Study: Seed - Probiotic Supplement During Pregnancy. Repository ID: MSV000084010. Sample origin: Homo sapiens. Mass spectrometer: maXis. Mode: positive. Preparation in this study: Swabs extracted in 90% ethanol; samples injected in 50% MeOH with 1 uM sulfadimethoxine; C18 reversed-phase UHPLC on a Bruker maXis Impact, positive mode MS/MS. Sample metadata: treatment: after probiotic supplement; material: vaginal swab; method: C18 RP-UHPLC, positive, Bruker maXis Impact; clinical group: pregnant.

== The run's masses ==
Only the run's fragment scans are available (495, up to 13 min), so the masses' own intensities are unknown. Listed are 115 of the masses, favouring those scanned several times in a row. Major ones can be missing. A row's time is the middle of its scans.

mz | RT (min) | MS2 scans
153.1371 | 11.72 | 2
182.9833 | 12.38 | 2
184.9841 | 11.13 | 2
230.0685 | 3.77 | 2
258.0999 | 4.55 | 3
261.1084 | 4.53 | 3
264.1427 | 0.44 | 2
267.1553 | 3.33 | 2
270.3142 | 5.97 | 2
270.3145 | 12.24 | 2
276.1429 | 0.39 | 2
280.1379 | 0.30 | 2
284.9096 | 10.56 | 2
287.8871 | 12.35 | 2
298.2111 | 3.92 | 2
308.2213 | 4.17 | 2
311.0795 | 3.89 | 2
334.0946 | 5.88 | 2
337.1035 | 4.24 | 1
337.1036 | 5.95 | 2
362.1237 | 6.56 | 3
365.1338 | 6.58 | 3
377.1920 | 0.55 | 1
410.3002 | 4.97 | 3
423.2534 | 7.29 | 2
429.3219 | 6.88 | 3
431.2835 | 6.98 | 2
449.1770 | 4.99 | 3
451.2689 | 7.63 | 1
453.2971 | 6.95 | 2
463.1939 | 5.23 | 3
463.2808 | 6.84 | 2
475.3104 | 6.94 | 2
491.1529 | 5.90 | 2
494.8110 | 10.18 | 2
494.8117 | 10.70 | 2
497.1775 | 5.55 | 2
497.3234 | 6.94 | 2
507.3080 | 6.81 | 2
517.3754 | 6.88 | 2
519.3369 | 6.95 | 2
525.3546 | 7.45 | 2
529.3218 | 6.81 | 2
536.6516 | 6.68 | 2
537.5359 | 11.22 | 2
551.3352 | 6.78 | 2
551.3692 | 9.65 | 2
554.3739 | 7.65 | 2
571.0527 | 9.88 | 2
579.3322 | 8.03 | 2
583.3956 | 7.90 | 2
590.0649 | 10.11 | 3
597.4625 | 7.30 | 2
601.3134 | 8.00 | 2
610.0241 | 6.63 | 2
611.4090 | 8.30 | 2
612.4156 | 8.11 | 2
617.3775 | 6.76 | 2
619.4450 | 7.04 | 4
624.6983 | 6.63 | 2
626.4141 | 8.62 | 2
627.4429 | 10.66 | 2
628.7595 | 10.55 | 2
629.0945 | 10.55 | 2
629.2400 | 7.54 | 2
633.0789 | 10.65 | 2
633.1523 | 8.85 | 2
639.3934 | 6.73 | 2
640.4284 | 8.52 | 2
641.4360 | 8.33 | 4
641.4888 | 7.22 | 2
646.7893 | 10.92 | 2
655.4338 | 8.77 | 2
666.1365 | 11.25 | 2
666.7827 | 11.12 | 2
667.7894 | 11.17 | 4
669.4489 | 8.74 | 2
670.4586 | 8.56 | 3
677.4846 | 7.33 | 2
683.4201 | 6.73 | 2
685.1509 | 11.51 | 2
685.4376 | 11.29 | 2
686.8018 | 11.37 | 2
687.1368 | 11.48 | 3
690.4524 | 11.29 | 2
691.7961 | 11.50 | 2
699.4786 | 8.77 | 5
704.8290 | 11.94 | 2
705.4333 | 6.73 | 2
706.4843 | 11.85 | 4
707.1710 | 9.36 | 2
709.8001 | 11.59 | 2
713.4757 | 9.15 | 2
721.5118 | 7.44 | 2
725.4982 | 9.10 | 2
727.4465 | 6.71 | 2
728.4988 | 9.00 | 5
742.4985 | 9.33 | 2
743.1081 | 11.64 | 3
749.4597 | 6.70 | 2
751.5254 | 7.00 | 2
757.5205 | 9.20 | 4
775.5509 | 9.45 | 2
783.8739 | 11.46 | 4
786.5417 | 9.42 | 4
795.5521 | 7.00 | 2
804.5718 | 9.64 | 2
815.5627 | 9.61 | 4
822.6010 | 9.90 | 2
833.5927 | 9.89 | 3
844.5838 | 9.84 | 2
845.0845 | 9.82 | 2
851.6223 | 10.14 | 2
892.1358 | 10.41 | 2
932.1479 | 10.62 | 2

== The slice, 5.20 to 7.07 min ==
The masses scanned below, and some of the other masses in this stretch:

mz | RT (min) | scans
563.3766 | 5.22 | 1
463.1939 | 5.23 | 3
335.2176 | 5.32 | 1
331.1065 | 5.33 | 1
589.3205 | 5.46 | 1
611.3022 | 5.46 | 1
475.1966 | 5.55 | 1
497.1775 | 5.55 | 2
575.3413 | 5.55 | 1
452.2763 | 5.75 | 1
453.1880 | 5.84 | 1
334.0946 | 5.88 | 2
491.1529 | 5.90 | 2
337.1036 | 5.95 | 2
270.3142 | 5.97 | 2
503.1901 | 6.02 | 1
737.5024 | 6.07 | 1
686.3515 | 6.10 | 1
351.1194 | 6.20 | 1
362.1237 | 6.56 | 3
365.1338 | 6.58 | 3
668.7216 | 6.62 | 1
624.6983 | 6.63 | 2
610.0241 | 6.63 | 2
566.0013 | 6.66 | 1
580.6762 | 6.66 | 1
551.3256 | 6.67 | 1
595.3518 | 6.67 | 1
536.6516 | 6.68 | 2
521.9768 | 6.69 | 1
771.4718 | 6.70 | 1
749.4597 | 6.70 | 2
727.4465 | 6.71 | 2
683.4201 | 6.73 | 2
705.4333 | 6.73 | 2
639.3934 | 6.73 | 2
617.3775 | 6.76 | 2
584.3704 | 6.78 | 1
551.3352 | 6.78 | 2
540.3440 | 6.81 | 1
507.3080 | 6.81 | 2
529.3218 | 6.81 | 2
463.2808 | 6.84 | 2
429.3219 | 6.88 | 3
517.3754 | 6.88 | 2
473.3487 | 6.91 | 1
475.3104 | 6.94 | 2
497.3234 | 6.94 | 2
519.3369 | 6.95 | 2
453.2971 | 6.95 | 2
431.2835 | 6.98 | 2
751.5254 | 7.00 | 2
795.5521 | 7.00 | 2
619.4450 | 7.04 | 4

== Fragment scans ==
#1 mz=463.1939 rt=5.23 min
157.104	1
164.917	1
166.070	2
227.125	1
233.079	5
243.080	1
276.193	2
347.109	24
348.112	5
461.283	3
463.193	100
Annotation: Ion C22H32NaO9+, likely [M+Na]+ of C22H32O9; structure open.
Annotated peaks: m/z 463.193 C22H32NaO9+ (precursor); m/z 347.109 C16H20NaO7+; m/z 227.125 C10H20NaO4+

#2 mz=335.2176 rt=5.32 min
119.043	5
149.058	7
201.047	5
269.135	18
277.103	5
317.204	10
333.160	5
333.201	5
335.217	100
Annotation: Ion formula probably C18H32NaO4+. A better scan would help confirm this.

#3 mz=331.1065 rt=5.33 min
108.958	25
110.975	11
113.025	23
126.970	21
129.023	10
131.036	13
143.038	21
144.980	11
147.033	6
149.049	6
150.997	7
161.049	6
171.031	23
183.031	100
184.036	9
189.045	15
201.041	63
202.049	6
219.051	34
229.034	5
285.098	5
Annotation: Low-mass fragments fit 113.025 C5H5O3+. Formula candidates: C12H19N4O5S+ 0.15. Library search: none.

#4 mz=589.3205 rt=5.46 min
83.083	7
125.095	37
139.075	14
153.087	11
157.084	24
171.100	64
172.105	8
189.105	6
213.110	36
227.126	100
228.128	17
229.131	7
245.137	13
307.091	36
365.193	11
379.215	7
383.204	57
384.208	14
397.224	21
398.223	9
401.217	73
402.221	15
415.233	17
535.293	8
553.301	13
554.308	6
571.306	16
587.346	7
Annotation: Ion formula probably C29H49O12+.
Annotated peaks: m/z 571.306 C29H47O11+; m/z 553.301 C29H45O10+; m/z 535.293 C29H43O9+; m/z 415.233 C21H35O8+; m/z 401.217 C20H33O8+; m/z 397.224 C21H33O7+; m/z 383.204 C20H31O7+; m/z 379.215 C21H31O6+; m/z 365.193 C20H29O6+; m/z 307.091 C8H19O12+; m/z 245.137 C12H21O5+; m/z 227.126 C12H19O4+; m/z 139.075 C8H11O2+; m/z 125.095 C8H13O+

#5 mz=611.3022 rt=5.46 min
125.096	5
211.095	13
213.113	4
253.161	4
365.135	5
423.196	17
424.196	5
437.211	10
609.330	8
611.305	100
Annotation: Ion formula probably C29H48NaO12+.
Annotated peaks: m/z 611.305 C29H48NaO12+ (precursor); m/z 437.211 C21H34NaO8+; m/z 423.196 C20H32NaO8+; m/z 253.161 C18H21O+; m/z 213.113 C11H17O4+; m/z 125.096 C8H13O+

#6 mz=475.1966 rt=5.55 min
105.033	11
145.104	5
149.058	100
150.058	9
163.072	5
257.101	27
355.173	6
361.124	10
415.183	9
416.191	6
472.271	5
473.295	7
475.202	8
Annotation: Ion C25H31O9+, likely [M+H]+ of C25H30O9; structure open. Another ion of the same compound would help confirm this.
Annotated peaks: m/z 475.202 C25H31O9+ (precursor); m/z 355.173 C18H27O7+; m/z 257.101 C12H17O6+; m/z 149.058 C9H9O2+; m/z 105.033 C7H5O+

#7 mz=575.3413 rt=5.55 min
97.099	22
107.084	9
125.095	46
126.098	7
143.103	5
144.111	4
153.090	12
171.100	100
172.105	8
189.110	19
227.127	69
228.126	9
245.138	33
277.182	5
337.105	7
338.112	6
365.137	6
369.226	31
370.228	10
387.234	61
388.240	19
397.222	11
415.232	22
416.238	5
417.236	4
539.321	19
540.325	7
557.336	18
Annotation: Ion formula probably C29H51O11+.
Annotated peaks: m/z 557.336 C29H49O10+; m/z 539.321 C29H47O9+; m/z 415.232 C21H35O8+; m/z 397.222 C21H33O7+; m/z 387.234 C20H35O7+; m/z 369.226 C20H33O6+; m/z 277.182 C17H25O3+; m/z 245.138 C12H21O5+; m/z 227.127 C12H19O4+; m/z 171.100 C9H15O3+; m/z 153.090 C9H13O2+; m/z 125.095 C8H13O+

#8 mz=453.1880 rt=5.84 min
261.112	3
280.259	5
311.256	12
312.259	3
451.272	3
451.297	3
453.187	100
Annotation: Ion formula C24H30NaO7+; adduct and structure open. Another ion of the same compound would help confirm this.

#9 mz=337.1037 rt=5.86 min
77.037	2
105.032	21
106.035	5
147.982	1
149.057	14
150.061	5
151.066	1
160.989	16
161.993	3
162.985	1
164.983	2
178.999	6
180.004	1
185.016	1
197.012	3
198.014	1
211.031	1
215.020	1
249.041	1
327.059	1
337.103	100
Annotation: [M+Na]+ of C18H18O5, probably Diethylene glycol dibenzoate, O=C(OCCOCCOC(=O)c1ccccc1)c1ccccc1.
Annotated peaks: m/z 337.103 C18H18NaO5+ (precursor); m/z 149.057 C7H10NaO2+
Ranked candidates for C18H18O5 [M+Na]+: Diethylene glycol dibenzoate, O=C(OCCOCCOC(=O)c1ccccc1)c1ccccc1 85%; not listed 15%

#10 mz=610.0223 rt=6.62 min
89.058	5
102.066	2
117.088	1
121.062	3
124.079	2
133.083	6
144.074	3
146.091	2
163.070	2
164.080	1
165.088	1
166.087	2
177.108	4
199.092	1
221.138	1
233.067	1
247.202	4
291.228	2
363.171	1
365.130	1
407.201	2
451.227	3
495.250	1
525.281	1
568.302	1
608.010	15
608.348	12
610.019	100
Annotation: Low-mass fragments fit 146.091 C5H12N3O2+, 89.058 C4H9O2+. Often a marker: 89.058 (polyethylene glycol unit); isomers are possible. No confident formula. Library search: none.

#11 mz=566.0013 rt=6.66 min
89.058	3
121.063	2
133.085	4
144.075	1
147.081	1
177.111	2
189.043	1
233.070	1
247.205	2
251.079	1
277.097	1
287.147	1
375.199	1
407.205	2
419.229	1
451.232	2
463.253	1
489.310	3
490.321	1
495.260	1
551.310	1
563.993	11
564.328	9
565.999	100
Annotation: Low-mass fragments fit 144.075 C5H10N3O2+, 89.058 C4H9O2+. Often a marker: 89.058 (polyethylene glycol unit); isomers are possible. No confident formula. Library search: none.

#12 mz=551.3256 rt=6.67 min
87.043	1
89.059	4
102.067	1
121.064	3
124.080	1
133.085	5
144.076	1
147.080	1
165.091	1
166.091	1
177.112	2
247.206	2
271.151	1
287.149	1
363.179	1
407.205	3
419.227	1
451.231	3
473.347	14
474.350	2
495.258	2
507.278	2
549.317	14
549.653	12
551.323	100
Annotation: Losses from the precursor: C4H8 to 495.258. Low-mass fragments fit 89.059 C4H9O2+, 87.043 C4H7O2+. Often a marker: 89.059 (polyethylene glycol unit); isomers are possible. No confident formula. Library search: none.

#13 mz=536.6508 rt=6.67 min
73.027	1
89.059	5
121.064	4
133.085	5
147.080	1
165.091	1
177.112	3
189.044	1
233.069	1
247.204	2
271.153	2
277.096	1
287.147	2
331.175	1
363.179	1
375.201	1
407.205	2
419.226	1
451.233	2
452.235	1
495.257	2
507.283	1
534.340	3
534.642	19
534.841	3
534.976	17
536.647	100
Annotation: Likely inorganic or metal-containing ion. A better scan would help confirm this.

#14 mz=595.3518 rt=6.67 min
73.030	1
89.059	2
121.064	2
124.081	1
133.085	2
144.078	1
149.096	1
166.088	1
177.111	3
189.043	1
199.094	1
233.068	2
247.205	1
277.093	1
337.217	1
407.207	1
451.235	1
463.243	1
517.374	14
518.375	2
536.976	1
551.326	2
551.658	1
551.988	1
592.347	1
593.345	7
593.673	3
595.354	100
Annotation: Low-mass fragments fit 89.059 C4H9O2+, 73.030 C3H5O2+. Often a marker: 89.059 (polyethylene glycol unit); isomers are possible. No confident formula. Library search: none.

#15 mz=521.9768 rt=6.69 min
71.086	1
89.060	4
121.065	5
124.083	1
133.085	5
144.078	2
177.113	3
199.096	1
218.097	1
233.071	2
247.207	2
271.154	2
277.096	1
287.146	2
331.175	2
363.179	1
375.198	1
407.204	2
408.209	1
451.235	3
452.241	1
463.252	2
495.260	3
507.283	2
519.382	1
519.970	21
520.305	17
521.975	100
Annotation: Low-mass fragments fit 89.060 C4H9O2+, 71.086 C5H11+. Often a marker: 89.060 (polyethylene glycol unit); isomers are possible. No confident formula. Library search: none.

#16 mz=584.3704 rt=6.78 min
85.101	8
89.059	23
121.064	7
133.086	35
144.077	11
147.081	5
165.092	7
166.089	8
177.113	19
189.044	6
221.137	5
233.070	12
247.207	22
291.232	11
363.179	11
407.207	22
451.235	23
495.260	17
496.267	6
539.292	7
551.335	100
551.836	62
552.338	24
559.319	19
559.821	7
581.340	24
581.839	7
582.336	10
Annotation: Low-mass fragments fit 89.059 C4H9O2+, 85.101 C6H13+. Often a marker: 89.059 (polyethylene glycol unit); isomers are possible. No confident formula. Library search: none.

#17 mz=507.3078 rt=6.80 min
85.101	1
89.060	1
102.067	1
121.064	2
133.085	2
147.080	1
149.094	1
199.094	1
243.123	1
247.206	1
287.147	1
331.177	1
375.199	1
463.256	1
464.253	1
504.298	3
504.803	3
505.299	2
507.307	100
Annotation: Low-mass fragments fit 89.060 C4H9O2+, 85.101 C6H13+. Often a marker: 89.060 (polyethylene glycol unit); isomers are possible. No confident formula. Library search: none.

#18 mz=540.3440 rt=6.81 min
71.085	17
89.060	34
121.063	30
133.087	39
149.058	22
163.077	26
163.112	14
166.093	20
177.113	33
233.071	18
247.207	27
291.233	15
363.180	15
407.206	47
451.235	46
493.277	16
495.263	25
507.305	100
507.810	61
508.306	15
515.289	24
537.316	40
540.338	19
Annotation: Low-mass fragments fit 89.060 C4H9O2+, 71.085 C5H11+. Often a marker: 89.060 (polyethylene glycol unit); isomers are possible. No confident formula. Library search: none.

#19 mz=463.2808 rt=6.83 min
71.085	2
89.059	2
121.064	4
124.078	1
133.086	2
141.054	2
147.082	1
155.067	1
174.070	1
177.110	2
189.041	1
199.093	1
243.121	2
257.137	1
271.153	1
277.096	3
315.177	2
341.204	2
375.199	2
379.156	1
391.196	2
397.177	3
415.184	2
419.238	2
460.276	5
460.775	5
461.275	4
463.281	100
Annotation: Low-mass fragments fit 89.059 C4H9O2+, 71.085 C5H11+. Often a marker: 89.059 (polyethylene glycol unit); isomers are possible. No confident formula. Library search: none.

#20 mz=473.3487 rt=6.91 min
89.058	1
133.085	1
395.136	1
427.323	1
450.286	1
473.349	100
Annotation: Ion formula probably C24H50NaO7+. A better scan would help confirm this.

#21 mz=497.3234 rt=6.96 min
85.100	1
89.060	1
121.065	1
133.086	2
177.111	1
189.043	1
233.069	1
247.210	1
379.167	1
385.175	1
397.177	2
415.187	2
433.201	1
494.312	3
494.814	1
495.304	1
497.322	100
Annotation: Low-mass fragments fit 89.060 C4H9O2+, 85.100 C6H13+. Often a marker: 89.060 (polyethylene glycol unit); isomers are possible. No confident formula. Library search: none.

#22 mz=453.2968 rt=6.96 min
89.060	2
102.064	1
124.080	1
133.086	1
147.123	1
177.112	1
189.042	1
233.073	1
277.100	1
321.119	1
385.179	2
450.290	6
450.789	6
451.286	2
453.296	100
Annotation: Low-mass fragments fit 147.123 C5H15N4O+, 89.060 C4H9O2+. Often a marker: 89.060 (polyethylene glycol unit); isomers are possible. No confident formula. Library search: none.

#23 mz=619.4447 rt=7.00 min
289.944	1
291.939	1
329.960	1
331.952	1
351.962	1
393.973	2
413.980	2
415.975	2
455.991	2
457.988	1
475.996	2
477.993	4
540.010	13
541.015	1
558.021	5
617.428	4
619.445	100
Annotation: Ion formula probably C31H64NaO10+. Another ion of the same compound would help confirm this.

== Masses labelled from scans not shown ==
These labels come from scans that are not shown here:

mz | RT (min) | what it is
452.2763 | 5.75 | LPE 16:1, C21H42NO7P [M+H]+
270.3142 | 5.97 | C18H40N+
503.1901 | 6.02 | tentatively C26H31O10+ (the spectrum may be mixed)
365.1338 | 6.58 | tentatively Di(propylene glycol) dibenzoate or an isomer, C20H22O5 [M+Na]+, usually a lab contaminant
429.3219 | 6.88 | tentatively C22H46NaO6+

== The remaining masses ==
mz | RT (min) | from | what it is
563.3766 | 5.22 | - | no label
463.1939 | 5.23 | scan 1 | probably C22H32O9 [M+Na]+
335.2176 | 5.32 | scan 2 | tentatively C18H32NaO4+
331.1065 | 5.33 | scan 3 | no label
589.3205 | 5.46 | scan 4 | tentatively C29H49O12+
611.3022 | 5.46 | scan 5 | tentatively C29H48NaO12+
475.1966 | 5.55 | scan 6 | probably C25H30O9 [M+H]+
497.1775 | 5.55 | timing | probably [M+Na]+ of the molecule that gives 475.1966 (C25H30O9)
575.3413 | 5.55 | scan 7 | tentatively C29H51O11+
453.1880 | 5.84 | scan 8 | probably C24H30NaO7+
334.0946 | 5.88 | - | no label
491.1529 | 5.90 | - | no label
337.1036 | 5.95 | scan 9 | likely Diethylene glycol dibenzoate, C18H18O5 [M+Na]+, usually a lab contaminant
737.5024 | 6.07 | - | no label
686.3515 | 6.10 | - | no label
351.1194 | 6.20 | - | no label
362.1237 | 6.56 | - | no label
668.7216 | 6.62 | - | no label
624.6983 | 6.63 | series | likely an ethoxylated polymer, in a series with steps of C2H4O
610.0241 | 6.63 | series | likely an ethoxylated polymer, in a series with steps of C2H4O
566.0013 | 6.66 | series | likely an ethoxylated polymer, in a series with steps of C2H4O
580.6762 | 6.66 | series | likely an ethoxylated polymer, in a series with steps of C2H4O
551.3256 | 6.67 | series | likely an ethoxylated polymer, in a series with steps of C2H4O
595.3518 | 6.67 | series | likely an ethoxylated polymer, in a series with steps of C2H4O
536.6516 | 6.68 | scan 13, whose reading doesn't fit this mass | likely an ethoxylated polymer, in a series with steps of C2H4O
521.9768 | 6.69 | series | likely an ethoxylated polymer, in a series with steps of C2H4O
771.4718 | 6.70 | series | likely an ethoxylated polymer, in a series with steps of C2H4O
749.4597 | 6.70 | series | likely an ethoxylated polymer, in a series with steps of C2H4O
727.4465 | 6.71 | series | likely an ethoxylated polymer, in a series with steps of C2H4O
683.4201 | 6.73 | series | likely an ethoxylated polymer, in a series with steps of C2H4O
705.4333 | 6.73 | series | likely an ethoxylated polymer, in a series with steps of C2H4O
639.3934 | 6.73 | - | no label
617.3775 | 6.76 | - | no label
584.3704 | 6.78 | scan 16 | no label
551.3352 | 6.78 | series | likely an ethoxylated polymer, in a series with steps of C2H4O
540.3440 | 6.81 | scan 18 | no label
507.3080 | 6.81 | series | likely an ethoxylated polymer, in a series with steps of C2H4O
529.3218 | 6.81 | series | likely an ethoxylated polymer, in a series with steps of C2H4O
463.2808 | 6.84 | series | likely an ethoxylated polymer, in a series with steps of C2H4O
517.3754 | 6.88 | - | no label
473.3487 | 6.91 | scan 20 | tentatively C24H50NaO7+
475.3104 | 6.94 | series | likely an ethoxylated polymer, in a series with steps of C2H4O
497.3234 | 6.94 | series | likely an ethoxylated polymer, in a series with steps of C2H4O
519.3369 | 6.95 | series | likely an ethoxylated polymer, in a series with steps of C2H4O
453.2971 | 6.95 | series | likely an ethoxylated polymer, in a series with steps of C2H4O
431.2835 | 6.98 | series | likely an ethoxylated polymer, in a series with steps of C2H4O
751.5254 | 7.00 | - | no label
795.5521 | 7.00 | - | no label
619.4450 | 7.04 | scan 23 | tentatively C31H64NaO10+

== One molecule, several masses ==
- At 5.55 min, 2 masses probably come from one molecule, C25H30O9: 475.1966 [M+H]+ and 497.1775 [M+Na]+.